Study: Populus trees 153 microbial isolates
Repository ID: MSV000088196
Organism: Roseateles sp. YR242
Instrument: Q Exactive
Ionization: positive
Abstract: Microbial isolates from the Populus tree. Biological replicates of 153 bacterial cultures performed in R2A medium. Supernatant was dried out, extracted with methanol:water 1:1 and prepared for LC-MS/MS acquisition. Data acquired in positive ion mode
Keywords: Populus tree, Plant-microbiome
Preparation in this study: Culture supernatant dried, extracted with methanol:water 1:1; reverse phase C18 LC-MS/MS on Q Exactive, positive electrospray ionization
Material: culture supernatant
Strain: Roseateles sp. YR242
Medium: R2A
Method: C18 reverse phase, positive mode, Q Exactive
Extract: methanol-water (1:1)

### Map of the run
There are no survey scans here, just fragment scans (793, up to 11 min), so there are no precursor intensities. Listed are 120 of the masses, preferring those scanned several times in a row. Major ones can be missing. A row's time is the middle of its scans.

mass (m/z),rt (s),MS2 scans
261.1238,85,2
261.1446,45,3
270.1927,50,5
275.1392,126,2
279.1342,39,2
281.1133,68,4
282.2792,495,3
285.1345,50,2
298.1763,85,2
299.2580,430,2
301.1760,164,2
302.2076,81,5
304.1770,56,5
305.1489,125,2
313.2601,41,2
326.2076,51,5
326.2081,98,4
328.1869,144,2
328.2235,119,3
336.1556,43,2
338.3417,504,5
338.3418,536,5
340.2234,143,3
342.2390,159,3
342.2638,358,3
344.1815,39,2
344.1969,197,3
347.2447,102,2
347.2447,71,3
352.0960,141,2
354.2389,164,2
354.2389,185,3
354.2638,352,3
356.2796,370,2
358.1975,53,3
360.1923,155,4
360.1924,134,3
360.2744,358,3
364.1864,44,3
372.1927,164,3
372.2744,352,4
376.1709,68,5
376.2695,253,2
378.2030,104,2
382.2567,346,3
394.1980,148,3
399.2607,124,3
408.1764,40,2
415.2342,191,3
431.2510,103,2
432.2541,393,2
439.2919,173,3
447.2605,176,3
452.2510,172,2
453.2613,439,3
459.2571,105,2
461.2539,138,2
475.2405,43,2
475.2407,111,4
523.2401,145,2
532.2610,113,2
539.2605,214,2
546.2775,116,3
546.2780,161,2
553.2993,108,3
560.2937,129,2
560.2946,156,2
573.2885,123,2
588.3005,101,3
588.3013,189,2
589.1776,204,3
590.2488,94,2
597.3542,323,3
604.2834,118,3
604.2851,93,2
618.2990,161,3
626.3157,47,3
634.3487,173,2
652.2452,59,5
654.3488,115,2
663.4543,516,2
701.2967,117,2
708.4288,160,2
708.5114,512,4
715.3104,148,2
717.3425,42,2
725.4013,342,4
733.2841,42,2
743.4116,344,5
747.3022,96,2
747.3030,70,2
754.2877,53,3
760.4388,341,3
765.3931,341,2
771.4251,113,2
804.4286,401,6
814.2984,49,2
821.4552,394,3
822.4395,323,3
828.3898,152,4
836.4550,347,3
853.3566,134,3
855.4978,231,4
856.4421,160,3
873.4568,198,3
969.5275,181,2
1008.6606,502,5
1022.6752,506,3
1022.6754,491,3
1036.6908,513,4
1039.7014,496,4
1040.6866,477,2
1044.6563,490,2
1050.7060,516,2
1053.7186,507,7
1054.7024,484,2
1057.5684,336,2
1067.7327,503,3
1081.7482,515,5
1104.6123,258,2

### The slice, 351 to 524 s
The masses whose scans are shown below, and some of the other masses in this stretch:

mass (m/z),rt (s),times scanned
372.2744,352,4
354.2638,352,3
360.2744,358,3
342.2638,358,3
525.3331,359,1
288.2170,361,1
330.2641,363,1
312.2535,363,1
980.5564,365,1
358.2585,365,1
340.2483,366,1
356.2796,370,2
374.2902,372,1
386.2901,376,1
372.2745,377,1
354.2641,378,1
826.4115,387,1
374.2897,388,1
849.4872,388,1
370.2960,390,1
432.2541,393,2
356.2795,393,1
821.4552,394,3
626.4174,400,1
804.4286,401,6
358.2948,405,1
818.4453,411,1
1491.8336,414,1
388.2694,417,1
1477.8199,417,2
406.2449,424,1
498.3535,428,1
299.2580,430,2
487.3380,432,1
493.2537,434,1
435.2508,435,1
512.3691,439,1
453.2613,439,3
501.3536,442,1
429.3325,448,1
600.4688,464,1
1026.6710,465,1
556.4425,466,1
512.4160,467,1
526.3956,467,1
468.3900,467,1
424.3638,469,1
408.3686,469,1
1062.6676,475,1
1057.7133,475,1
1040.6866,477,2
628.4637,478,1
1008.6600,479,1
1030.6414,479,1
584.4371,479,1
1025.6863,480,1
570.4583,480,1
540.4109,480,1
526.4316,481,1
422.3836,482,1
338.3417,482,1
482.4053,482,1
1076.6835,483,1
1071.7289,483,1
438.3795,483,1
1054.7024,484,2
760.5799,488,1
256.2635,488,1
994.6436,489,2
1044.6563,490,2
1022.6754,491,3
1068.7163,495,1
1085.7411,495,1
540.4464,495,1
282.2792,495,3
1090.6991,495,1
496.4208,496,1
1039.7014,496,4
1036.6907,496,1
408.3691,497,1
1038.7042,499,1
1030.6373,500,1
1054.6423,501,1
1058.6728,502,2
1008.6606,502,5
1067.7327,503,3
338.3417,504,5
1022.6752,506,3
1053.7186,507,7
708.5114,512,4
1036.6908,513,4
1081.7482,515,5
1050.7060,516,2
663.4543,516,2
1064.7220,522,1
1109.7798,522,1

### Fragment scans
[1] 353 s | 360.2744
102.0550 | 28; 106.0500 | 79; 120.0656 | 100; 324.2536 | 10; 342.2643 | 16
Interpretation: Likely formula C19H37NO5 ([M+H]+, ion C19H38NO5+). (p = 0.94). Class: Carboxylic acids and derivatives.
Peak formulas, by exact mass:
- m/z 342.2643 C19H36NO4+ loss of H2O
- m/z 324.2536 C19H34NO3+ loss of 2 H2O
- m/z 106.0500 C3H8NO3+
- m/z 102.0550 C4H8NO2+
Candidates for C19H37NO5 [M+H]+, with the chance of each:
- 0.09 CC(O)C(NC(=O)CCCCCCCCCCCCCCO)C(=O)O (in silico)
- 0.05 CCCCCCCCCCCCC(O)CC(=O)NC(C(=O)O)C(C)O (in silico)
- 0.03 4-hydroxy-2-(3-hydroxypentadecanoylamino)butanoic acid, CCCCCCCCCCCCC(O)CC(=O)NC(CCO)C(=O)O (in silico)
- 0.83 something else

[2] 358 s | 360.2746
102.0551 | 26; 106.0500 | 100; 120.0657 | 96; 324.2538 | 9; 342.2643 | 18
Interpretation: Likely formula C19H37NO5 ([M+H]+, ion C19H38NO5+). (p = 1.00). Class: Carboxylic acids and derivatives.
Peak formulas, by exact mass:
- m/z 342.2643 C19H36NO4+ loss of H2O
- m/z 324.2538 C19H34NO3+ loss of 2 H2O
- m/z 106.0500 C3H8NO3+
- m/z 102.0551 C4H8NO2+

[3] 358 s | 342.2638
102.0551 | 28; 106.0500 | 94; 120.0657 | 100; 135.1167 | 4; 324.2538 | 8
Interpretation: Comes out with scan 1, and the two masses fit one molecule, C19H37NO5, as [M+H]+ there and [M+H-H2O]+ here. That would make the ion C19H36NO4+.
Peak formulas, by exact mass:
- m/z 324.2538 C19H34NO3+ loss of H2O
- m/z 135.1167 C10H15+
- m/z 106.0500 C3H8NO3+
- m/z 102.0551 C4H8NO2+

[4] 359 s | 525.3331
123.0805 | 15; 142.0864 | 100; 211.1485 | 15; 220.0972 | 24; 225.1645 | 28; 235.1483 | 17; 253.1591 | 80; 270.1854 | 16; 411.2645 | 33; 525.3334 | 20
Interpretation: The ion is C31H45N2O5+. (p = 0.94).
Peak formulas, by exact mass:
- m/z 525.3334 C31H45N2O5+ (precursor)
- m/z 411.2645 C25H35N2O3+
- m/z 270.1854 C18H24NO+
- m/z 253.1591 C18H21O+
- m/z 235.1483 C18H19+
- m/z 225.1645 C17H21+
- m/z 220.0972 C12H14NO3+
- m/z 211.1485 C16H19+
- m/z 142.0864 C7H12NO2+
- m/z 123.0805 C8H11O+

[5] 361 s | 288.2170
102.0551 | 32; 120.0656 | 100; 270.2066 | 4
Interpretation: The ion is C15H30NO4+. (p = 1.00). Class: Carboxylic acids and derivatives.
Peak formulas, by exact mass:
- m/z 270.2066 C15H28NO3+ loss of H2O
- m/z 102.0551 C4H8NO2+

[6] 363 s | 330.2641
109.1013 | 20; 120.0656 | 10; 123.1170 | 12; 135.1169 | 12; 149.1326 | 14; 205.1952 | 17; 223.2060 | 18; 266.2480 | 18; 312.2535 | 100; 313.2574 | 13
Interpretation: Likely formula C18H35NO4 ([M+H]+, ion C18H36NO4+). (p = 0.85).
Peak formulas, by exact mass:
- m/z 312.2535 C18H34NO3+ loss of H2O
- m/z 266.2480 C17H32NO+ loss of CH2O2 + H2O
- m/z 223.2060 C15H27O+
- m/z 205.1952 C15H25+
- m/z 149.1326 C11H17+
- m/z 135.1169 C10H15+
- m/z 123.1170 C9H15+
- m/z 109.1013 C8H13+

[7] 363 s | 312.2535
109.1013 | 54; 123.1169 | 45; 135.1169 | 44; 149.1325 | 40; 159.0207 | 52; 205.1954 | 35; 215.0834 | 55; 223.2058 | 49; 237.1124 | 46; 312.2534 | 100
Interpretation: Appears at about the same time as scan 6, and together they fit one molecule, C18H35NO4, as [M+H]+ there and [M+H-H2O]+ here. That would make the ion C18H34NO3+.
Peak formulas, by exact mass:
- m/z 312.2534 C18H34NO3+ (precursor)
- m/z 223.2058 C15H27O+ loss of C3H7NO2
- m/z 205.1954 C15H25+
- m/z 149.1325 C11H17+
- m/z 135.1169 C10H15+
- m/z 123.1169 C9H15+
- m/z 109.1013 C8H13+

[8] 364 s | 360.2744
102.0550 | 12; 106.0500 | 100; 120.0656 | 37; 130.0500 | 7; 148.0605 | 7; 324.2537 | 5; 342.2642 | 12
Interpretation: Likely formula C19H37NO5 ([M+H]+, ion C19H38NO5+). (p = 1.00). Class: Carboxylic acids and derivatives.
Peak formulas, by exact mass:
- m/z 342.2642 C19H36NO4+ loss of H2O
- m/z 324.2537 C19H34NO3+ loss of 2 H2O
- m/z 148.0605 C5H10NO4+
- m/z 130.0500 C5H8NO3+
- m/z 106.0500 C3H8NO3+
- m/z 102.0550 C4H8NO2+

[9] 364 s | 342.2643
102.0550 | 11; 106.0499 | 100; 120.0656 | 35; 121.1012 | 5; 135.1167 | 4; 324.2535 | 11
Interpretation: Comes out with scan 1, and together they fit one molecule, C19H37NO5, as [M+H]+ there and [M+H-H2O]+ here. The ion is then C19H36NO4+.
Peak formulas, by exact mass:
- m/z 324.2535 C19H34NO3+ loss of H2O
- m/z 135.1167 C10H15+
- m/z 121.1012 C9H13+
- m/z 106.0499 C3H8NO3+
- m/z 102.0550 C4H8NO2+

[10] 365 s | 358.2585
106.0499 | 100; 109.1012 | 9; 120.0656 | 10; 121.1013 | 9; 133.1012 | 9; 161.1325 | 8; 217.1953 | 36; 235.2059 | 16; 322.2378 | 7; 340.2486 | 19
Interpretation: Likely formula C19H35NO5 ([M+H]+, ion C19H36NO5+). (p = 0.93). Class: Carboxylic acids and derivatives.
Peak formulas, by exact mass:
- m/z 340.2486 C19H34NO4+ loss of H2O
- m/z 322.2378 C19H32NO3+ loss of 2 H2O
- m/z 235.2059 C16H27O+
- m/z 217.1953 C16H25+
- m/z 161.1325 C12H17+
- m/z 133.1012 C10H13+
- m/z 121.1013 C9H13+
- m/z 109.1012 C8H13+
- m/z 106.0499 C3H8NO3+

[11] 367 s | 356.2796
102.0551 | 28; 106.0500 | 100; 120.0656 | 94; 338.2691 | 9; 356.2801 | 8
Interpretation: The ion is C20H38NO4+. (p = 1.00). Class: Carboxylic acids and derivatives.
Peak formulas, by exact mass:
- m/z 356.2801 C20H38NO4+ (precursor)
- m/z 338.2691 C20H36NO3+ loss of H2O
- m/z 106.0500 C3H8NO3+
- m/z 102.0551 C4H8NO2+

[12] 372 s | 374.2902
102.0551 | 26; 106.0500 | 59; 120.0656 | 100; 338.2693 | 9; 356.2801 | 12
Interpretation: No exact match. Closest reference: Thr-C15:0, CCCCCCCCCCCCCCC(=O)NC(C(=O)O)C(C)O ([M+H]+ 344.2795), shifted by +30.0106 (+CH2O). Formula C20H39NO5, [M+H]+. The scaffold is a hypothesis.
Peak formulas, by exact mass:
- m/z 356.2801 C20H38NO4+ loss of H2O
- m/z 338.2693 C20H36NO3+ loss of 2 H2O
- m/z 102.0551 C4H8NO2+

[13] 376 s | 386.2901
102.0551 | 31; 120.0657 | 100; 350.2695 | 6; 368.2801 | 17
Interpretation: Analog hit: Thr-C15:0 | CCCCCCCCCCCCCCC(=O)NC(C(=O)O)C(C)O | [M+H]+ | delta +42.0106 | +C2H2O. Likely C21H39NO5, observed as [M+H]+. Treat the relationship as a lead only.
Peak formulas, by exact mass:
- m/z 368.2801 C21H38NO4+ loss of H2O
- m/z 350.2695 C21H36NO3+ loss of 2 H2O
- m/z 102.0551 C4H8NO2+

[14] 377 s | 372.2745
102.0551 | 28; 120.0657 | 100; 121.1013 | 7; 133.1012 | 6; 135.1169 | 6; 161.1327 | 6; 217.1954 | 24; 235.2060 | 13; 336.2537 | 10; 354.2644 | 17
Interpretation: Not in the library, but it fragments like 3-hydroxylauroyl homoserine (CCCCCCCCCC(O)CC(=O)NC(CCO)C(=O)O) offset by +54.0470 = +C4H6. Formula C20H37NO5, [M+H]+. Treat the relationship as a lead only.
Peak formulas, by exact mass:
- m/z 354.2644 C20H36NO4+ loss of H2O
- m/z 336.2537 C20H34NO3+ loss of 2 H2O
- m/z 235.2060 C16H27O+
- m/z 161.1327 C12H17+
- m/z 135.1169 C10H15+
- m/z 133.1012 C10H13+
- m/z 121.1013 C9H13+
- m/z 102.0551 C4H8NO2+

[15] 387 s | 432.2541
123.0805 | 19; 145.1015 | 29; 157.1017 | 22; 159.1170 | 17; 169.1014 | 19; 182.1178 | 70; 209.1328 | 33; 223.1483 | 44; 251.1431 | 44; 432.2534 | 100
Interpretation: Best ion formula, uncertain: C28H34NO3+. (p = 0.79).
Peak formulas, by exact mass:
- m/z 432.2534 C28H34NO3+ (precursor)
- m/z 251.1431 C18H19O+
- m/z 223.1483 C17H19+
- m/z 209.1328 C16H17+
- m/z 182.1178 C10H16NO2+
- m/z 169.1014 C13H13+
- m/z 159.1170 C12H15+
- m/z 157.1017 C12H13+
- m/z 145.1015 C11H13+
- m/z 123.0805 C8H11O+

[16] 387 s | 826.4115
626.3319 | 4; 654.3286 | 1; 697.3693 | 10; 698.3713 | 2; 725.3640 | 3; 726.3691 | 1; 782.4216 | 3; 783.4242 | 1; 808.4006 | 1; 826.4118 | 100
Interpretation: [M+Na]+ of C42H57N7O9; probably CC=C1NC(=O)C(C)NC(=O)C(C(C)C)NC(=O)C(NC(=O)C(Cc2ccccc2)NC(=O)C(CC(C)C)NC(=O)C(Cc2ccccc2)NC(C)=O)C(C)OC1=O or a near isomer. (p = 0.70).
Peak formulas, by exact mass:
- m/z 826.4118 C42H57N7NaO9+ (precursor)
- m/z 808.4006 C42H55N7NaO8+ loss of H2O
- m/z 782.4216 C41H57N7NaO7+ loss of CO2
- m/z 697.3693 C37H50N6NaO6+

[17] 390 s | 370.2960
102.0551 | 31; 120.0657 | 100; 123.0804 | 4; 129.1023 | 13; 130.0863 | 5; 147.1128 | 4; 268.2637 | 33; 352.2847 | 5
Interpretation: The ion is C21H40NO4+. (p = 1.00). Class: Carboxylic acids and derivatives.
Peak formulas, by exact mass:
- m/z 352.2847 C21H38NO3+ loss of H2O
- m/z 268.2637 C17H34NO+
- m/z 130.0863 C6H12NO2+
- m/z 123.0804 C8H11O+
- m/z 102.0551 C4H8NO2+

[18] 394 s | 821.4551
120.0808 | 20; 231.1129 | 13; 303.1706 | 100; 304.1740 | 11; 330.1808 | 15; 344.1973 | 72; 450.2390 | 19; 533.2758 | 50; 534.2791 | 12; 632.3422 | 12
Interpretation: Tentatively CC=C1NC(=O)C(C)NC(=O)C(C(C)C)NC(=O)C(NC(=O)C(Cc2ccccc2)NC(=O)C(CC(C)C)NC(=O)C(Cc2ccccc2)NC(C)=O)C(C)OC1=O or a related isomer (C42H57N7O9, [M+NH4]+). (p = 0.50).
Peak formulas, by exact mass:
- m/z 344.1973 C19H26N3O3+
- m/z 330.1808 C18H24N3O3+
- m/z 303.1706 C17H23N2O3+
- m/z 231.1129 C13H15N2O2+
Candidates for C42H57N7O9 [M+NH4]+, with the chance of each:
- 0.31 CC=C1NC(=O)C(C)NC(=O)C(C(C)C)NC(=O)C(NC(=O)C(Cc2ccccc2)NC(=O)C(CC(C)C)NC(=O)C(Cc2ccccc2)NC(C)=O)C(C)OC1=O
- 0.69 something else

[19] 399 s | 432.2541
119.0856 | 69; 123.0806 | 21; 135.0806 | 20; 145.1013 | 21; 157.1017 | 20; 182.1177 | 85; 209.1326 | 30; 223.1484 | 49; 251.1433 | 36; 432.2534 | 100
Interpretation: Best ion formula, uncertain: C28H34NO3+. (p = 0.79).
Peak formulas, by exact mass:
- m/z 432.2534 C28H34NO3+ (precursor)
- m/z 251.1433 C18H19O+
- m/z 223.1484 C17H19+
- m/z 209.1326 C16H17+
- m/z 182.1177 C10H16NO2+
- m/z 157.1017 C12H13+
- m/z 145.1013 C11H13+
- m/z 135.0806 C9H11O+
- m/z 123.0806 C8H11O+
- m/z 119.0856 C9H11+

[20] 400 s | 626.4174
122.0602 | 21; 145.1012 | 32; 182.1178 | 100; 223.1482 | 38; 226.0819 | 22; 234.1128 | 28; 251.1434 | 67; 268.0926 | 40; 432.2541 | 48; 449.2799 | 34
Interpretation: Best ion formula, uncertain: C36H56N3O6+. (p = 0.81).
Peak formulas, by exact mass:
- m/z 449.2799 C28H37N2O3+
- m/z 268.0926 C11H14N3O5+
- m/z 251.1434 C18H19O+
- m/z 234.1128 C13H16NO3+
- m/z 226.0819 C9H12N3O4+
- m/z 223.1482 C17H19+
- m/z 182.1178 C10H16NO2+
- m/z 145.1012 C11H13+
- m/z 122.0602 C7H8NO+

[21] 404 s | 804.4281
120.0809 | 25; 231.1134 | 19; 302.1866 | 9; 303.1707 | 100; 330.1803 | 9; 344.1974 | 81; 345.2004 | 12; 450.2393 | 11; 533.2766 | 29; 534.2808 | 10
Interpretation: Likely formula C42H57N7O9 ([M+H]+, ion C42H58N7O9+). (p = 0.98).
Peak formulas, by exact mass:
- m/z 344.1974 C19H26N3O3+
- m/z 303.1707 C17H23N2O3+
- m/z 302.1866 C17H24N3O2+
- m/z 231.1134 C13H15N2O2+
Candidates for C42H57N7O9 [M+H]+, with the chance of each:
- 0.44 CC=C1NC(=O)C(C)NC(=O)C(C(C)C)NC(=O)C(NC(=O)C(Cc2ccccc2)NC(=O)C(CC(C)C)NC(=O)C(Cc2ccccc2)NC(C)=O)C(C)OC1=O
- 0.56 something else

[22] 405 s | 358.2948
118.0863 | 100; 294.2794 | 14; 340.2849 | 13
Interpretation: The ion is C20H40NO4+. (p = 1.00). Class: Carboxylic acids and derivatives.
Peak formulas, by exact mass:
- m/z 340.2849 C20H38NO3+ loss of H2O
- m/z 294.2794 C19H36NO+ loss of CH2O2 + H2O
- m/z 118.0863 C5H12NO2+

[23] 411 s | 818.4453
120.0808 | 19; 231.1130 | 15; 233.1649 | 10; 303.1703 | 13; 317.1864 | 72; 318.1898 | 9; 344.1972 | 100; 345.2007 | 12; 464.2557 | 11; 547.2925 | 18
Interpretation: Likely formula C43H59N7O9 ([M+H]+, ion C43H60N7O9+). (p = 0.89). Class: Carboxylic acids and derivatives.
Peak formulas, by exact mass:
- m/z 344.1972 C19H26N3O3+
- m/z 317.1864 C18H25N2O3+
- m/z 303.1703 C17H23N2O3+
- m/z 233.1649 C14H21N2O+
- m/z 231.1130 C13H15N2O2+

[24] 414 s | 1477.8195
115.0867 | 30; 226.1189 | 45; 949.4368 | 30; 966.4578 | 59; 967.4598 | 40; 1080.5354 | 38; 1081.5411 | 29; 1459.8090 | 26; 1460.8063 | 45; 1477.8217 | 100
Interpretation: Likely formula C73H112N12O20 ([M+H]+, ion C73H113N12O20+). (p = 0.83). Class: Peptidomimetics.
Peak formulas, by exact mass:
- m/z 1477.8217 C73H113N12O20+ (precursor)
- m/z 1459.8090 C73H111N12O19+ loss of H2O
- m/z 226.1189 C10H16N3O3+
- m/z 115.0867 C5H11N2O+
Candidates for C73H112N12O20 [M+H]+, with the chance of each:
- 0.29 CCC(C)CCCCCCCCCCC(O)CC(=O)NC(CCC(=O)O)C(=O)NC(CCCN)C(=O)NC1Cc2ccc(cc2)OC(=O)C(C(C)CC)NC(=O)C(Cc2ccc(O)cc2)NC(=O)C(CCC(N)=O)NC(=O)C2CCCN2C(=O)C(C)NC(=O)C(CCC(=O)O)NC(=O)C(C(C)O)NC1=O
- 0.10 SNA-60-367-4, CCC1NC(=O)C(CCC(=O)O)NC(=O)C(C(C)O)NC(=O)C(NC(=O)C(CCCN)NC(=O)C(CCC(=O)O)NC(=O)CC(O)CCCCCCCCCCC(C)C)Cc2ccc(cc2)OC(=O)C(C(C)CC)NC(=O)C(Cc2ccc(O)cc2)NC(=O)C(CCC(N)=O)NC(=O)C2CCCN2C1=O
- 0.04 CCCCCCCCCCCC(C)CCC(O)C(=O)NC(CCC(=O)O)C(=O)NC(CCCN)C(=O)NC1Cc2ccc(cc2)OC(=O)C(C(C)CC)NC(=O)C(Cc2ccc(O)cc2)NC(=O)C(CCC(N)=O)NC(=O)C2CCCN2C(=O)C(C)NC(=O)C(CCC(=O)O)NC(=O)C(C(C)O)NC1=O
- 0.03 CCCCCCCCCCCCCCC(O)CC(=O)NC(CCC(=O)O)C(=O)NC(CCCN)C(=O)NC1Cc2ccc(cc2)OC(=O)C(C(C)CC)NC(=O)C(Cc2ccc(O)cc2)NC(=O)C(CCC(N)=O)NC(=O)C2CCCN2C(=O)C(C)NC(=O)C(CCC(=O)O)NC(=O)C(C(C)O)NC1=O
- 0.54 something else

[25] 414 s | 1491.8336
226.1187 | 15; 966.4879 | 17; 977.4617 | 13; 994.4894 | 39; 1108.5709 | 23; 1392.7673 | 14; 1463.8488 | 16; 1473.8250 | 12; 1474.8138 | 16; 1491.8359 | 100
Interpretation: Tentatively Plipastatin B 1, CCCCCCCCCCCCCC(O)CC(=O)NC(CCC(=O)O)C(=O)NC(CCCN)C(=O)NC1Cc2ccc(cc2)OC(=O)C(C(C)CC)NC(=O)C(Cc2ccc(O)cc2)NC(=O)C(CCC(N)=O)NC(=O)C2CCCN2C(=O)C(C(C)C)NC(=O)C(CCC(=O)O)NC(=O)C(C(C)O)NC1=O or a related isomer (C74H114N12O20, [M+H]+). (p = 0.52). Class: Peptidomimetics.
Peak formulas, by exact mass:
- m/z 1491.8359 C74H115N12O20+ (precursor)
- m/z 1474.8138 C74H112N11O20+ loss of NH3
- m/z 1473.8250 C74H113N12O19+ loss of H2O
- m/z 1392.7673 C69H106N11O19+ loss of C5H9NO
- m/z 226.1187 C10H16N3O3+

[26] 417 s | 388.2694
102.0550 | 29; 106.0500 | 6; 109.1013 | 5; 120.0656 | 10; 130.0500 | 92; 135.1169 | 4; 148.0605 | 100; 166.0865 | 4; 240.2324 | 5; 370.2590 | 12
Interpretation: Likely formula C20H37NO6 ([M+H]+, ion C20H38NO6+). (p = 0.96). Class: Carboxylic acids and derivatives.
Peak formulas, by exact mass:
- m/z 370.2590 C20H36NO5+ loss of H2O
- m/z 240.2324 C15H30NO+
- m/z 166.0865 C9H12NO2+
- m/z 148.0605 C5H10NO4+
- m/z 135.1169 C10H15+
- m/z 130.0500 C5H8NO3+
- m/z 109.1013 C8H13+
- m/z 106.0500 C3H8NO3+
- m/z 102.0550 C4H8NO2+

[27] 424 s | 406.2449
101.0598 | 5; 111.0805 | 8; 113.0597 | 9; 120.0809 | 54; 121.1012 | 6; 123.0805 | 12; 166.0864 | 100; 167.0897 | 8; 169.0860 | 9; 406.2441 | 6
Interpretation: Best ion formula, uncertain: C19H36NO8+. This scan alone may not settle the call. (p = 0.78).
Peak formulas, by exact mass:
- m/z 406.2441 C19H36NO8+ (precursor)
- m/z 169.0860 C9H13O3+
- m/z 166.0864 C9H12NO2+
- m/z 123.0805 C8H11O+
- m/z 121.1012 C9H13+
- m/z 113.0597 C6H9O2+
- m/z 111.0805 C7H11O+
- m/z 101.0598 C5H9O2+

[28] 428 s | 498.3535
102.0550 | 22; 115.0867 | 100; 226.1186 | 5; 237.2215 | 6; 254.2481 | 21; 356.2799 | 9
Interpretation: Likely formula C26H47N3O6 ([M+H]+, ion C26H48N3O6+). (p = 0.82).
Peak formulas, by exact mass:
- m/z 356.2799 C20H38NO4+
- m/z 254.2481 C16H32NO+
- m/z 237.2215 C16H29O+
- m/z 226.1186 C10H16N3O3+
- m/z 115.0867 C5H11N2O+
- m/z 102.0550 C4H8NO2+
Candidates for C26H47N3O6 [M+H]+, with the chance of each:
- 0.20 CCCCCCCCCCCCCC(O)CC(=O)NC(CCC(=O)O)C(=O)N1CCCC1C(N)=O (in silico)
- 0.80 something else

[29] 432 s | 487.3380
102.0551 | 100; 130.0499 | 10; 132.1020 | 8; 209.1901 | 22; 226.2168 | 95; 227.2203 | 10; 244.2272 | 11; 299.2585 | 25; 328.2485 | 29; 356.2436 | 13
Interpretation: Likely formula C25H46N2O7 ([M+H]+, ion C25H47N2O7+). (p = 0.91). Class: Carboxylic acids and derivatives.
Peak formulas, by exact mass:
- m/z 356.2436 C19H34NO5+
- m/z 328.2485 C18H34NO4+
- m/z 299.2585 C18H35O3+
- m/z 244.2272 C14H30NO2+
- m/z 226.2168 C14H28NO+
- m/z 209.1901 C14H25O+
- m/z 132.1020 C6H14NO2+
- m/z 130.0499 C5H8NO3+
- m/z 102.0551 C4H8NO2+
Candidates for C25H46N2O7 [M+H]+, with the chance of each:
- 0.13 Gageotetrin A, CCC(C)CCCCCCCC(O)CC(=O)NC(CCC(=O)O)C(=O)NC(CC(C)C)C(=O)O
- 0.06 CCCCCCCCCCCC(O)CC(=O)NC(CCC(=O)O)C(=O)NC(CC(C)C)C(=O)O (in silico)
- 0.03 CCCCCCCCCCCC(O)CC(=O)NC(CCC(=O)O)C(=O)NC(C(=O)O)C(C)CC (in silico)
- 0.78 something else

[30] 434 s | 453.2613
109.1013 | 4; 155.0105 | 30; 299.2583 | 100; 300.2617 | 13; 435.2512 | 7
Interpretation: Probably LPG 15:0, C21H43O9P, as [M+H-H2O]+. (p = 0.71).
Peak formulas, by exact mass:
- m/z 435.2512 C21H40O7P+ loss of H2O
- m/z 299.2583 C18H35O3+
- m/z 155.0105 C3H8O5P+
- m/z 109.1013 C8H13+

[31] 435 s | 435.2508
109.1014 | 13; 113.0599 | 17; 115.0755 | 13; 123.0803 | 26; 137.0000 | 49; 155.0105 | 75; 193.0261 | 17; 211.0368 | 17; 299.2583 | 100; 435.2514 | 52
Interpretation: Comes out with scan 30, and the two masses fit one molecule, C21H43O9P, as [M+H-H2O]+ there and [M+H-2H2O]+ here. That would make the ion C21H40O7P+.
Peak formulas, by exact mass:
- m/z 435.2514 C21H40O7P+ (precursor)
- m/z 299.2583 C18H35O3+
- m/z 211.0368 C6H12O6P+
- m/z 193.0261 C6H10O5P+
- m/z 155.0105 C3H8O5P+
- m/z 137.0000 C3H6O4P+
- m/z 123.0803 C8H11O+
- m/z 115.0755 C6H11O2+
- m/z 113.0599 C6H9O2+
- m/z 109.1014 C8H13+

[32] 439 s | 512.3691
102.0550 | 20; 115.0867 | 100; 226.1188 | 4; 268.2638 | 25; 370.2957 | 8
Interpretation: Likely formula C27H49N3O6 ([M+H]+, ion C27H50N3O6+). (p = 0.91). Class: Carboxylic acids and derivatives.
Peak formulas, by exact mass:
- m/z 370.2957 C21H40NO4+
- m/z 268.2638 C17H34NO+
- m/z 226.1188 C10H16N3O3+
- m/z 115.0867 C5H11N2O+
- m/z 102.0550 C4H8NO2+
Candidates for C27H49N3O6 [M+H]+, with the chance of each:
- 0.06 CCCCCCCCCCCCCCC(O)CC(=O)NC(CCC(=O)O)C(=O)N1CCCC1C(N)=O (in silico)
- 0.04 CCCCCCCCCCCCCCC(O)CC(=O)NC(CCC(=O)O)C(=O)NC1CCCNC1=O (in silico)
- 0.90 something else

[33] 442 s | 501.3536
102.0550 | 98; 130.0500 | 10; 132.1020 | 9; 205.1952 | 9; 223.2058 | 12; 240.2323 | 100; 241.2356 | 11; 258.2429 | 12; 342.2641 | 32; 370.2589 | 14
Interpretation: Likely formula C26H48N2O7 ([M+H]+, ion C26H49N2O7+). (p = 0.95). Class: Carboxylic acids and derivatives.
Peak formulas, by exact mass:
- m/z 370.2589 C20H36NO5+
- m/z 342.2641 C19H36NO4+
- m/z 258.2429 C15H32NO2+
- m/z 240.2323 C15H30NO+
- m/z 223.2058 C15H27O+
- m/z 205.1952 C15H25+
- m/z 132.1020 C6H14NO2+
- m/z 130.0500 C5H8NO3+
- m/z 102.0550 C4H8NO2+

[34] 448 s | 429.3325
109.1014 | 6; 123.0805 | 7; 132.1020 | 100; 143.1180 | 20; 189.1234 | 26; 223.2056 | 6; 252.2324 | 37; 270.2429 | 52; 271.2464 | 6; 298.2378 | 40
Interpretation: Likely formula C23H44N2O5 ([M+H]+, ion C23H45N2O5+). (p = 0.92). Class: Carboxylic acids and derivatives.
Peak formulas, by exact mass:
- m/z 298.2378 C17H32NO3+
- m/z 270.2429 C16H32NO2+
- m/z 252.2324 C16H30NO+
- m/z 223.2056 C15H27O+
- m/z 189.1234 C8H17N2O3+
- m/z 143.1180 C7H15N2O+
- m/z 132.1020 C6H14NO2+
- m/z 123.0805 C8H11O+
- m/z 109.1014 C8H13+

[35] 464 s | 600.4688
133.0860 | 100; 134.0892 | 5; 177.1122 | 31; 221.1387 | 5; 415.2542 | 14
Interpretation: [M+NH4]+ of C30H62O10; probably Polidocanol, CCCCCCCCCCCCOCCOCCOCCOCCOCCOCCOCCOCCOCCO or a near isomer. (p = 0.76). Class: Organooxygen compounds.
Peak formulas, by exact mass:
- m/z 415.2542 C18H39O10+
- m/z 221.1387 C10H21O5+
- m/z 177.1122 C8H17O4+
- m/z 133.0860 C6H13O3+

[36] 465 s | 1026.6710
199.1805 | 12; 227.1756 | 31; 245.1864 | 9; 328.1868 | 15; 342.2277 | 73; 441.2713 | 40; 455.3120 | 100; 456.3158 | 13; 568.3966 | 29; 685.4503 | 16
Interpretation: Tentatively CC(C)CCCCCCCC(O)CC(=O)NC(CCC(=O)O)C(=O)NC(CC(C)C)C(=O)NC(CC(C)C)C(=O)NC(C(=O)NC(CC(=O)O)C(=O)NC(CC(C)C)C(=O)NC(CC(C)C)C(=O)O)C(C)C or a related isomer (C51H91N7O14, [M+H]+). (p = 0.51). Class: Carboxylic acids and derivatives.
Peak formulas, by exact mass:
- m/z 342.2277 C18H32NO5+
- m/z 328.1868 C15H26N3O5+
- m/z 245.1864 C12H25N2O3+
- m/z 227.1756 C12H23N2O2+
- m/z 199.1805 C11H23N2O+
Candidates for C51H91N7O14 [M+H]+, with the chance of each:
- 0.31 CC(C)CCCCCCCC(O)CC(=O)NC(CCC(=O)O)C(=O)NC(CC(C)C)C(=O)NC(CC(C)C)C(=O)NC(C(=O)NC(CC(=O)O)C(=O)NC(CC(C)C)C(=O)NC(CC(C)C)C(=O)O)C(C)C
- 0.69 something else

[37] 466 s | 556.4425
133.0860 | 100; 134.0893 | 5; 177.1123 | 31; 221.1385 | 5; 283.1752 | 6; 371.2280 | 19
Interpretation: Tentatively Octaethylene glycol monododecyl ether, CCCCCCCCCCCCOCCOCCOCCOCCOCCOCCOCCOCCO or a related isomer (C28H58O9, [M+NH4]+). (p = 0.68). Class: Organooxygen compounds.
Peak formulas, by exact mass:
- m/z 371.2280 C16H35O9+
- m/z 283.1752 C12H27O7+
- m/z 221.1385 C10H21O5+
- m/z 177.1123 C8H17O4+
- m/z 133.0860 C6H13O3+

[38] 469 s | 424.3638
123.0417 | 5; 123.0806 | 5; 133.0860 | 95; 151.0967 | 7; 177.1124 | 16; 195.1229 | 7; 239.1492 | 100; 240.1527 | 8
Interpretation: [M+NH4]+ of C22H46O6; probably Laureth-5, CCCCCCCCCCCCOCCOCCOCCOCCOCCO or a near isomer. (p = 0.79). Class: Organooxygen compounds.
Peak formulas, by exact mass:
- m/z 239.1492 C10H23O6+
- m/z 195.1229 C8H19O5+
- m/z 151.0967 C6H15O4+
- m/z 123.0806 C8H11O+
Candidates for C22H46O6 [M+NH4]+, with the chance of each:
- 0.44 Laureth-5, CCCCCCCCCCCCOCCOCCOCCOCCOCCO
- 0.17 CCCCCCCCCCC(C)OCCOCCOCCOCCOCCO
- 0.04 CCCCCCCCCC(CC)OCCOCCOCCOCCOCCO
- 0.03 CCCCCCCC(CCCC)OCCOCCOCCOCCOCCO
- 0.32 something else

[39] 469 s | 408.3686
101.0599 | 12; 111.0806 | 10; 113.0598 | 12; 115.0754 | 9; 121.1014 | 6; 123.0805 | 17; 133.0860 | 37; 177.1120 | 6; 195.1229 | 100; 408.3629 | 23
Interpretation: Tentatively 2-[2-[2-(2-tetradecoxyethoxy)ethoxy]ethoxy]ethanol, CCCCCCCCCCCCCCOCCOCCOCCOCCO or a related isomer (C22H46O5, [M+NH4]+). (p = 0.67).
Peak formulas, by exact mass:
- m/z 195.1229 C8H19O5+
- m/z 123.0805 C8H11O+
- m/z 121.1014 C9H13+
- m/z 115.0754 C6H11O2+
- m/z 113.0598 C6H9O2+
- m/z 111.0806 C7H11O+
- m/z 101.0599 C5H9O2+

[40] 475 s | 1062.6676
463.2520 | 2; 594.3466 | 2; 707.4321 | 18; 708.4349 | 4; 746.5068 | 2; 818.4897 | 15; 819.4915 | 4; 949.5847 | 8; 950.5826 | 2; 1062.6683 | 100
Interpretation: Level 3: related to the [M+Na]+ ion of Surfactin B, CC(C)CCCCCCCCC1CC(=O)NC(CCC(=O)O)C(=O)NC(CC(C)C)C(=O)NC(CC(C)C)C(=O)NC(C(C)C)C(=O)NC(CC(=O)O)C(=O)NC(CC(C)C)C(=O)NC(CC(C)C)C(=O)O1, with +H2O (+18.0106 Da). Ion formula C52H93N7NaO14+. The link is tentative.

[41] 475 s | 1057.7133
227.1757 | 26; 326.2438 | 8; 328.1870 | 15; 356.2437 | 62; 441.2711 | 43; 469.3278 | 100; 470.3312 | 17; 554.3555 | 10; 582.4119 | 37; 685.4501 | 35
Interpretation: Tentatively Gageostatin A, CCC(C)CCCCCCCC(O)CC(=O)NC(CCC(=O)O)C(=O)NC(CC(C)C)C(=O)NC(CC(C)C)C(=O)NC(C(=O)NC(CC(=O)O)C(=O)NC(CC(C)C)C(=O)NC(CC(C)C)C(=O)O)C(C)C or a related isomer (C52H93N7O14, [M+NH4]+). (p = 0.50). Class: Carboxylic acids and derivatives.
Peak formulas, by exact mass:
- m/z 582.4119 C31H56N3O7+
- m/z 326.2438 C17H32N3O3+
- m/z 227.1757 C12H23N2O2+

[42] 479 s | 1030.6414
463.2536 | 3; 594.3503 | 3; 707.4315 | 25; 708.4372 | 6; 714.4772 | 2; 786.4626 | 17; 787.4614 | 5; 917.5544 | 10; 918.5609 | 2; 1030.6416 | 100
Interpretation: Tentatively Digyalipopeptide A, CC(C)CCCCCCCCCC1CC(=O)NC(CCC(=O)O)C(=O)NC(C(C)C)C(=O)NC(CC(=O)O)C(=O)NC(CC(C)C)C(=O)NC(C(C)C)C(=O)NC(CC(C)C)C(=O)NC(C(C)C)C(=O)O1 or a related isomer (C51H89N7O13, [M+Na]+). (p = 0.51). Class: Peptidomimetics. Another ion of the same compound would help confirm this.
Peak formulas, by exact mass:
- m/z 1030.6416 C51H89N7NaO13+ (precursor)
- m/z 917.5544 C45H78N6NaO12+

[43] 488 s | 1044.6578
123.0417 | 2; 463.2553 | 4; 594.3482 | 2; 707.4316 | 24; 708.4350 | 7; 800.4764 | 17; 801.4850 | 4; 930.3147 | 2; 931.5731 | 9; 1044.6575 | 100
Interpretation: Likely formula C52H91N7O13 ([M+Na]+, ion C52H91N7NaO13+). (p = 0.79). Class: Peptidomimetics. This scan alone may not settle the call.
Candidates for C52H91N7O13 [M+Na]+, with the chance of each:
- 0.20 Surfactin B, CC(C)CCCCCCCCC1CC(=O)NC(CCC(=O)O)C(=O)NC(CC(C)C)C(=O)NC(CC(C)C)C(=O)NC(C(C)C)C(=O)NC(CC(=O)O)C(=O)NC(CC(C)C)C(=O)NC(CC(C)C)C(=O)O1
- 0.03 Surfactin, CCCCCCCCCCCC1CC(=O)NC(CCC(=O)O)C(=O)NC(CC(C)C)C(=O)NC(CC(C)C)C(=O)NC(C(C)C)C(=O)NC(CC(=O)O)C(=O)NC(CC(C)C)C(=O)NC(CC(C)C)C(=O)O1
- 0.77 something else

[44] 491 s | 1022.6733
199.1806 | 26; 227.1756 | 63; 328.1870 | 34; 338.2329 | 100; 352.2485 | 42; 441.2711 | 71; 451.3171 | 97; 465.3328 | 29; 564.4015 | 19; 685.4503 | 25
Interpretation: Comes out with scan 43, and the two masses fit one molecule, C52H91N7O13, as [M+Na]+ there and [M+H]+ here. Surfactin B, CC(C)CCCCCCCCC1CC(=O)NC(CCC(=O)O)C(=O)NC(CC(C)C)C(=O)NC(CC(C)C)C(=O)NC(C(C)C)C(=O)NC(CC(=O)O)C(=O)NC(CC(C)C)C(=O)NC(CC(C)C)C(=O)O1 or a close isomer (C52H91N7O13, [M+H]+). (p = 0.95). Class: Peptidomimetics.
Peak formulas, by exact mass:
- m/z 328.1870 C15H26N3O5+
- m/z 227.1756 C12H23N2O2+
- m/z 199.1806 C11H23N2O+
Candidates for C52H91N7O13 [M+H]+, with the chance of each:
- 0.07 Surfactin, CCCCCCCCCCCC1CC(=O)NC(CCC(=O)O)C(=O)NC(CC(C)C)C(=O)NC(CC(C)C)C(=O)NC(C(C)C)C(=O)NC(CC(=O)O)C(=O)NC(CC(C)C)C(=O)NC(CC(C)C)C(=O)O1
- 0.07 Surfactin B, CC(C)CCCCCCCCC1CC(=O)NC(CCC(=O)O)C(=O)NC(CC(C)C)C(=O)NC(CC(C)C)C(=O)NC(C(C)C)C(=O)NC(CC(=O)O)C(=O)NC(CC(C)C)C(=O)NC(CC(C)C)C(=O)O1
- 0.04 CCC(C)C1NC(=O)C(CC(C)C)NC(=O)C(CC(=O)O)NC(=O)C(C(C)C)NC(=O)C(CC(C)C)NC(=O)C(CC(C)C)NC(=O)C(CCC(=O)O)NC(=O)CC(CCCCCCCCC(C)C)OC1=O
- 0.82 something else

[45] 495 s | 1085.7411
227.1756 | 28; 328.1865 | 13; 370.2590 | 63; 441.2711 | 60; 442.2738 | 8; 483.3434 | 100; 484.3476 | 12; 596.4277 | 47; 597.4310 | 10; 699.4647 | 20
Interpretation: Best ion formula, uncertain: C54H101N8O14+. Another ion of the same compound would help confirm this. (p = 0.61).
Peak formulas, by exact mass:
- m/z 328.1865 C15H26N3O5+
- m/z 227.1756 C12H23N2O2+

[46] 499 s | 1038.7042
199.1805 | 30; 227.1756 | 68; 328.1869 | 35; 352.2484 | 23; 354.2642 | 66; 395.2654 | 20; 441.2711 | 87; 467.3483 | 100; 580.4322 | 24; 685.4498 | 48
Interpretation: Tentatively CC(C)CCCCCCCCCCCC(=O)NC(CCC(=O)O)C(=O)NC(CC(C)C)C(=O)NC(CC(C)C)C(=O)NC(C(=O)NC(CC(=O)O)C(=O)NC(CC(C)C)C(=O)NC(CC(C)C)C(=O)O)C(C)C or a related isomer (C53H95N7O13, [M+H]+). (p = 0.51). Class: Carboxylic acids and derivatives.
Peak formulas, by exact mass:
- m/z 352.2484 C20H34NO4+
- m/z 328.1869 C15H26N3O5+
- m/z 227.1756 C12H23N2O2+
- m/z 199.1805 C11H23N2O+

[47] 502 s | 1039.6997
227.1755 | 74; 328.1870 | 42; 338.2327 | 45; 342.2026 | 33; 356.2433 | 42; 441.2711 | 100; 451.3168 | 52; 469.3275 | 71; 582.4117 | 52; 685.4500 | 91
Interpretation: Surfactin B, CC(C)CCCCCCCCC1CC(=O)NC(CCC(=O)O)C(=O)NC(CC(C)C)C(=O)NC(CC(C)C)C(=O)NC(C(C)C)C(=O)NC(CC(=O)O)C(=O)NC(CC(C)C)C(=O)NC(CC(C)C)C(=O)O1 or a close isomer (C52H91N7O13, [M+NH4]+). (p = 0.96). Class: Peptidomimetics.
Peak formulas, by exact mass:
- m/z 338.2327 C19H32NO4+
- m/z 227.1755 C12H23N2O2+
Candidates for C52H91N7O13 [M+NH4]+, with the chance of each:
- 0.07 Surfactin B, CC(C)CCCCCCCCC1CC(=O)NC(CCC(=O)O)C(=O)NC(CC(C)C)C(=O)NC(CC(C)C)C(=O)NC(C(C)C)C(=O)NC(CC(=O)O)C(=O)NC(CC(C)C)C(=O)NC(CC(C)C)C(=O)O1
- 0.05 Surfactin, CCCCCCCCCCCC1CC(=O)NC(CCC(=O)O)C(=O)NC(CC(C)C)C(=O)NC(CC(C)C)C(=O)NC(C(C)C)C(=O)NC(CC(=O)O)C(=O)NC(CC(C)C)C(=O)NC(CC(C)C)C(=O)O1
- 0.88 something else

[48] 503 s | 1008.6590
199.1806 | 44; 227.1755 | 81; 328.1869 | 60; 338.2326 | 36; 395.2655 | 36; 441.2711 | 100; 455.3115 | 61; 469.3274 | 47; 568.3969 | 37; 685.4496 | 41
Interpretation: [M+H]+ of C51H89N7O13; probably Surfactin A, CC(C)CCCCCCCC1CC(=O)NC(CCC(=O)O)C(=O)NC(CC(C)C)C(=O)NC(CC(C)C)C(=O)NC(C(C)C)C(=O)NC(CC(=O)O)C(=O)NC(CC(C)C)C(=O)NC(CC(C)C)C(=O)O1 or a near isomer. (p = 0.83).
Peak formulas, by exact mass:
- m/z 338.2326 C19H32NO4+
- m/z 328.1869 C15H26N3O5+
- m/z 227.1755 C12H23N2O2+
- m/z 199.1806 C11H23N2O+
Candidates for C51H89N7O13 [M+H]+, with the chance of each:
- 0.12 Surfactin A, CC(C)CCCCCCCC1CC(=O)NC(CCC(=O)O)C(=O)NC(CC(C)C)C(=O)NC(CC(C)C)C(=O)NC(C(C)C)C(=O)NC(CC(=O)O)C(=O)NC(CC(C)C)C(=O)NC(CC(C)C)C(=O)O1
- 0.07 CCC(C)CCCCCCC1CC(=O)NC(CCC(=O)O)C(=O)NC(CC(C)C)C(=O)NC(CC(C)C)C(=O)NC(C(C)C)C(=O)NC(CC(=O)O)C(=O)NC(CC(C)C)C(=O)NC(CC(C)C)C(=O)O1
- 0.05 CCC(C)C1NC(=O)C(CC(C)C)NC(=O)C(CC(=O)O)NC(=O)C(C(C)C)NC(=O)C(CC(C)C)NC(=O)C(CC(C)C)NC(=O)C(CCC(=O)O)NC(=O)CC(CCCCCCCC(C)C)OC1=O
- 0.76 something else

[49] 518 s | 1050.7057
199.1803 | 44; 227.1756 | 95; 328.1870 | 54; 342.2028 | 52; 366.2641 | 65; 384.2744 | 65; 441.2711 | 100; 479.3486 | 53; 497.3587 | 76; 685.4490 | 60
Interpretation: [M+H]+ of C54H95N7O13; probably Surfactin D, CC(C)CCCCCCCCCCC1CC(=O)NC(CCC(=O)O)C(=O)NC(CC(C)C)C(=O)NC(CC(C)C)C(=O)NC(C(C)C)C(=O)NC(CC(=O)O)C(=O)NC(CC(C)C)C(=O)NC(CC(C)C)C(=O)O1 or a near isomer. (p = 0.90). Class: Peptidomimetics.
Peak formulas, by exact mass:
- m/z 384.2744 C21H38NO5+
- m/z 227.1756 C12H23N2O2+
- m/z 199.1803 C11H23N2O+
Candidates for C54H95N7O13 [M+H]+, with the chance of each:
- 0.05 Surfactin D, CC(C)CCCCCCCCCCC1CC(=O)NC(CCC(=O)O)C(=O)NC(CC(C)C)C(=O)NC(CC(C)C)C(=O)NC(C(C)C)C(=O)NC(CC(=O)O)C(=O)NC(CC(C)C)C(=O)NC(CC(C)C)C(=O)O1
- 0.04 CCCCCCCCCCCCCC1CC(=O)NC(CCC(=O)O)C(=O)NC(CC(C)C)C(=O)NC(CC(C)C)C(=O)NC(C(C)C)C(=O)NC(CC(=O)O)C(=O)NC(CC(C)C)C(=O)NC(CC(C)C)C(=O)O1 (in silico)
- 0.04 CCCC1NC(=O)C(CCC(=O)O)NC(=O)CC(CCCCCCCCCCCC(C)C)OC(=O)C(C(C)C)NC(=O)C(CC(C)C)NC(=O)C(CC(=O)O)NC(=O)C(CC(C)C)NC(=O)C(CC(C)C)NC1=O
- 0.87 something else

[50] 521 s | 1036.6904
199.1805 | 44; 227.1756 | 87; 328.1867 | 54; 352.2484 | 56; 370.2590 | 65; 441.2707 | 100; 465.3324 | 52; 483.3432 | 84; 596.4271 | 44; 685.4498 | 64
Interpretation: The ion is C53H94N7O13+. (p = 1.00).
Peak formulas, by exact mass:
- m/z 352.2484 C20H34NO4+
- m/z 328.1867 C15H26N3O5+
- m/z 227.1756 C12H23N2O2+
- m/z 199.1805 C11H23N2O+

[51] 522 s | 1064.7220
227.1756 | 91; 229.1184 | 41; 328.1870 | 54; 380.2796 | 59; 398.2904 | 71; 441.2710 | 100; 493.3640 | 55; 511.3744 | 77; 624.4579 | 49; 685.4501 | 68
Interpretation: Likely formula C55H97N7O13 ([M+H]+, ion C55H98N7O13+). (p = 0.99). Class: Peptidomimetics.
Peak formulas, by exact mass:
- m/z 380.2796 C22H38NO4+
- m/z 229.1184 C10H17N2O4+
- m/z 227.1756 C12H23N2O2+

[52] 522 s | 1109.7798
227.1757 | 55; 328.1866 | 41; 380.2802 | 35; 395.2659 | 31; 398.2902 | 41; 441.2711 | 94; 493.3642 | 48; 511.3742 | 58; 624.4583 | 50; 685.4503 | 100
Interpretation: No formula scored well. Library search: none.

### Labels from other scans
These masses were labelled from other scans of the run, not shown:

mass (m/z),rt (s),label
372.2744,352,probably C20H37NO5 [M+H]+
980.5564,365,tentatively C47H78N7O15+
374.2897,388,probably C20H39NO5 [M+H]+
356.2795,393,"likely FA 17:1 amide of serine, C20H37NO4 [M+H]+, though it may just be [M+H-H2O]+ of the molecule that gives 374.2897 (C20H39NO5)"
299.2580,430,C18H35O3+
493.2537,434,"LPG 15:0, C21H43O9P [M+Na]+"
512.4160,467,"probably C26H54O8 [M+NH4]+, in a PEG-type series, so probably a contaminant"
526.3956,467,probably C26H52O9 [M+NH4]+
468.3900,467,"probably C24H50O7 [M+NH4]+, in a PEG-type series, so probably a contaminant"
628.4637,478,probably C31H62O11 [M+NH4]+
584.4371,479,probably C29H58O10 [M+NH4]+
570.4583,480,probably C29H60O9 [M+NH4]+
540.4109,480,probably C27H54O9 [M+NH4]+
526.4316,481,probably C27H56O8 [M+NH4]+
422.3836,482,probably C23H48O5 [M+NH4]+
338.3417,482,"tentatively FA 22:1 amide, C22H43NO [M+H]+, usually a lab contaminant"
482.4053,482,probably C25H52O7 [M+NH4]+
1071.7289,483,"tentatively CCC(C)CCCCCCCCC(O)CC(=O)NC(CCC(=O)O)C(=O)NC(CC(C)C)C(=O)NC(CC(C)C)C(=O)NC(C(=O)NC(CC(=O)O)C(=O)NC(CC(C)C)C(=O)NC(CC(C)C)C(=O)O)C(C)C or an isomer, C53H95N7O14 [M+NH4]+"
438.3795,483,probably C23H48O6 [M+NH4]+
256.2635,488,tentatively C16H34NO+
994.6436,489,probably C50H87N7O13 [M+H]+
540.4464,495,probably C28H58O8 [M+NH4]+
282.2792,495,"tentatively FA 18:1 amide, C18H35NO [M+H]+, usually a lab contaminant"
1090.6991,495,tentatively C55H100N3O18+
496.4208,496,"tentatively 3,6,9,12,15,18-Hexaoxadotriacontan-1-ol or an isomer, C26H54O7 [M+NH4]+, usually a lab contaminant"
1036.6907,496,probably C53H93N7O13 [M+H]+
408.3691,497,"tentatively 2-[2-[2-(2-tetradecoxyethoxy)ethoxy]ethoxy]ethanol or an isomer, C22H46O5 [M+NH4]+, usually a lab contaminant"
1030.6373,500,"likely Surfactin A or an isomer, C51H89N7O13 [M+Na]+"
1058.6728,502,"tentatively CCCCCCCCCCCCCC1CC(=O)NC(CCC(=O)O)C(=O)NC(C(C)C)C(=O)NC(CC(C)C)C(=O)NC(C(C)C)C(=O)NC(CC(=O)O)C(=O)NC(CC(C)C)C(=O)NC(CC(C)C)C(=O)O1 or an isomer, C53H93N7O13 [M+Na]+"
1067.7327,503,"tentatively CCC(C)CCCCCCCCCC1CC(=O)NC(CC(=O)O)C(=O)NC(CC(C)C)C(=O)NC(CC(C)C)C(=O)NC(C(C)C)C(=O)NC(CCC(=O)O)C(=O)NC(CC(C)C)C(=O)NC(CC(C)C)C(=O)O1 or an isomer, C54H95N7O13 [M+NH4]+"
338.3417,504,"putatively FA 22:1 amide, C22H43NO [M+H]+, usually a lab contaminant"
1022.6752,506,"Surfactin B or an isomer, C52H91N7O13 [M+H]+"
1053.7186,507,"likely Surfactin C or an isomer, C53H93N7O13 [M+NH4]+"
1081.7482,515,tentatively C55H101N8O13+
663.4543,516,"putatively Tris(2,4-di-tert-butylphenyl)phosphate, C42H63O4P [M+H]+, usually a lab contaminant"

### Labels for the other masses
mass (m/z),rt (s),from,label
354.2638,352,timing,probably [M+H-H2O]+ of the molecule that gives 372.2744 (C20H37NO5)
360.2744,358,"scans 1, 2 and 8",probably C19H37NO5 [M+H]+
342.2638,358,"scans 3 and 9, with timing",probably [M+H-H2O]+ of the molecule that gives 360.2744 (C19H37NO5)
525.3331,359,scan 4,C31H45N2O5+
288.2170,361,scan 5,C15H30NO4+
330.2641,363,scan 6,probably C18H35NO4 [M+H]+
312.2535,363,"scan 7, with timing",probably [M+H-H2O]+ of the molecule that gives 330.2641 (C18H35NO4)
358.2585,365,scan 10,probably C19H35NO5 [M+H]+
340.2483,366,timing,probably [M+H-H2O]+ of the molecule that gives 358.2585 (C19H35NO5)
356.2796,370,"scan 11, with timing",probably [M+H-H2O]+ of the molecule that gives 374.2902 (C20H39NO5)
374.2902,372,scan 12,probably C20H39NO5 [M+H]+
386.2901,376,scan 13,probably C21H39NO5 [M+H]+
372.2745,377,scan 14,probably C20H37NO5 [M+H]+
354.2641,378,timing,probably [M+H-H2O]+ of the molecule that gives 372.2745 (C20H37NO5)
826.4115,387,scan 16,"likely CC=C1NC(=O)C(C)NC(=O)C(C(C)C)NC(=O)C(NC(=O)C(Cc2ccccc2)NC(=O)C(CC(C)C)NC(=O)C(Cc2ccccc2)NC(C)=O)C(C)OC1=O or an isomer, C42H57N7O9 [M+Na]+"
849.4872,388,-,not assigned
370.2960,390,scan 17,C21H40NO4+
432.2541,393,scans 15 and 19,tentatively C28H34NO3+
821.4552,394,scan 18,"tentatively CC=C1NC(=O)C(C)NC(=O)C(C(C)C)NC(=O)C(NC(=O)C(Cc2ccccc2)NC(=O)C(CC(C)C)NC(=O)C(Cc2ccccc2)NC(C)=O)C(C)OC1=O or an isomer, C42H57N7O9 [M+NH4]+"
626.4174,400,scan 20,tentatively C36H56N3O6+
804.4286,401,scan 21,probably C42H57N7O9 [M+H]+
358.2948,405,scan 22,C20H40NO4+
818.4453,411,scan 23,probably C43H59N7O9 [M+H]+
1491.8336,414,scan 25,"tentatively Plipastatin B 1 or an isomer, C74H114N12O20 [M+H]+"
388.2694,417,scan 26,probably C20H37NO6 [M+H]+
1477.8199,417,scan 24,probably C73H112N12O20 [M+H]+
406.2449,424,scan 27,tentatively C19H36NO8+
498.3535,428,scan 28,probably C26H47N3O6 [M+H]+
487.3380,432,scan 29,probably C25H46N2O7 [M+H]+
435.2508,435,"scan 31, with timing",probably [M+H-2H2O]+ of the molecule that gives 453.2613 (likely LPG 15:0)
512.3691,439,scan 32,probably C27H49N3O6 [M+H]+
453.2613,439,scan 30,"likely LPG 15:0, C21H43O9P [M+H-H2O]+"
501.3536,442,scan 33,probably C26H48N2O7 [M+H]+
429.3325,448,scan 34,probably C23H44N2O5 [M+H]+
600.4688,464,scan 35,"likely Polidocanol or an isomer, C30H62O10 [M+NH4]+, usually a lab contaminant"
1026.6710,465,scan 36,"tentatively CC(C)CCCCCCCC(O)CC(=O)NC(CCC(=O)O)C(=O)NC(CC(C)C)C(=O)NC(CC(C)C)C(=O)NC(C(=O)NC(CC(=O)O)C(=O)NC(CC(C)C)C(=O)NC(CC(C)C)C(=O)O)C(C)C or an isomer, C51H91N7O14 [M+H]+"
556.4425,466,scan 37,"tentatively Octaethylene glycol monododecyl ether or an isomer, C28H58O9 [M+NH4]+, usually a lab contaminant"
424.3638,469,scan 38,"likely Laureth-5 or an isomer, C22H46O6 [M+NH4]+, usually a lab contaminant"
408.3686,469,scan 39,"tentatively 2-[2-[2-(2-tetradecoxyethoxy)ethoxy]ethoxy]ethanol or an isomer, C22H46O5 [M+NH4]+, usually a lab contaminant"
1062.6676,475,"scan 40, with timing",probably [M+Na]+ of the molecule that gives 1057.7133 (tentatively Gageostatin A or an isomer)
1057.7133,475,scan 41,"tentatively Gageostatin A or an isomer, C52H93N7O14 [M+NH4]+"
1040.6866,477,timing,probably [M+H]+ of the molecule that gives 1057.7133 (tentatively Gageostatin A or an isomer)
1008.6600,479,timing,probably [M+H]+ of the molecule that gives 1030.6414 (tentatively Digyalipopeptide A or an isomer)
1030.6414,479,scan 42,"tentatively Digyalipopeptide A or an isomer, C51H89N7O13 [M+Na]+"
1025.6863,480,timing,probably [M+NH4]+ of the molecule that gives 1030.6414 (tentatively Digyalipopeptide A or an isomer)
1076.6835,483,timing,probably [M+Na]+ of the molecule that gives 1071.7289 (C53H95N7O14)
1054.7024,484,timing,probably [M+H]+ of the molecule that gives 1071.7289 (C53H95N7O14)
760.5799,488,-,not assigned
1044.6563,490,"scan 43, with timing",probably [M+Na]+ of the molecule that gives 1022.6754 (Surfactin B or an isomer)
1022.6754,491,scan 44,"Surfactin B or an isomer, C52H91N7O13 [M+H]+"
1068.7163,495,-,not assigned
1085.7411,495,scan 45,tentatively C54H101N8O14+
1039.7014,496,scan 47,"Surfactin B or an isomer, C52H91N7O13 [M+NH4]+"
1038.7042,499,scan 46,"tentatively CC(C)CCCCCCCCCCCC(=O)NC(CCC(=O)O)C(=O)NC(CC(C)C)C(=O)NC(CC(C)C)C(=O)NC(C(=O)NC(CC(=O)O)C(=O)NC(CC(C)C)C(=O)NC(CC(C)C)C(=O)O)C(C)C or an isomer, C53H95N7O13 [M+H]+"
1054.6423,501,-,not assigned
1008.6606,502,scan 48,"likely Surfactin A or an isomer, C51H89N7O13 [M+H]+"
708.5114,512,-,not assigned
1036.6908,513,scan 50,C53H94N7O13+
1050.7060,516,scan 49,"likely Surfactin D or an isomer, C54H95N7O13 [M+H]+"
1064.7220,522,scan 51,probably C55H97N7O13 [M+H]+
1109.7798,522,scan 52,not assigned

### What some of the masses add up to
- At 352 s, 2 masses probably come from one molecule, C20H37NO5: 372.2744 [M+H]+ and 354.2638 [M+H-H2O]+.
- At 358 s, 2 masses probably come from one molecule, C19H37NO5: 360.2744 [M+H]+ and 342.2638 [M+H-H2O]+.
- At 363 s, 2 masses probably come from one molecule, C18H35NO4: 330.2641 [M+H]+ and 312.2535 [M+H-H2O]+.
- At 365 s, 2 masses probably come from one molecule, C19H35NO5: 358.2585 [M+H]+ and 340.2483 [M+H-H2O]+.
- At 372 s, 2 masses probably come from one molecule, C20H39NO5: 374.2902 [M+H]+ and 356.2796 [M+H-H2O]+.
- At 377 s, 2 masses probably come from one molecule, C20H37NO5: 372.2745 [M+H]+ and 354.2641 [M+H-H2O]+.
- At 439 s, 2 masses probably come from one molecule, likely LPG 15:0 (C21H43O9P): 453.2613 [M+H-H2O]+ and 435.2508 [M+H-2H2O]+.
- At 475 s, 3 masses probably come from one molecule, tentatively Gageostatin A or an isomer (C52H93N7O14): 1057.7133 [M+NH4]+, 1040.6866 [M+H]+ and 1062.6676 [M+Na]+.
- At 479 s, 3 masses probably come from one molecule, tentatively Digyalipopeptide A or an isomer (C51H89N7O13): 1030.6414 [M+Na]+, 1008.6600 [M+H]+ and 1025.6863 [M+NH4]+.
- At 483 s, 3 masses probably come from one molecule, tentatively CCC(C)CCCCCCCCC(O)CC(=O)NC(CCC(=O)O)C(=O)NC(CC(C)C)C(=O)NC(CC(C)C)C(=O)NC(C(=O)NC(CC(=O)O)C(=O)NC(CC(C)C)C(=O)NC(CC(C)C)C(=O)O)C(C)C or an isomer (C53H95N7O14): 1071.7289 [M+NH4]+, 1054.7024 [M+H]+ and 1076.6835 [M+Na]+.
- At 491 s, 2 masses probably come from one molecule, Surfactin B or an isomer (C52H91N7O13): 1022.6754 [M+H]+ and 1044.6563 [M+Na]+.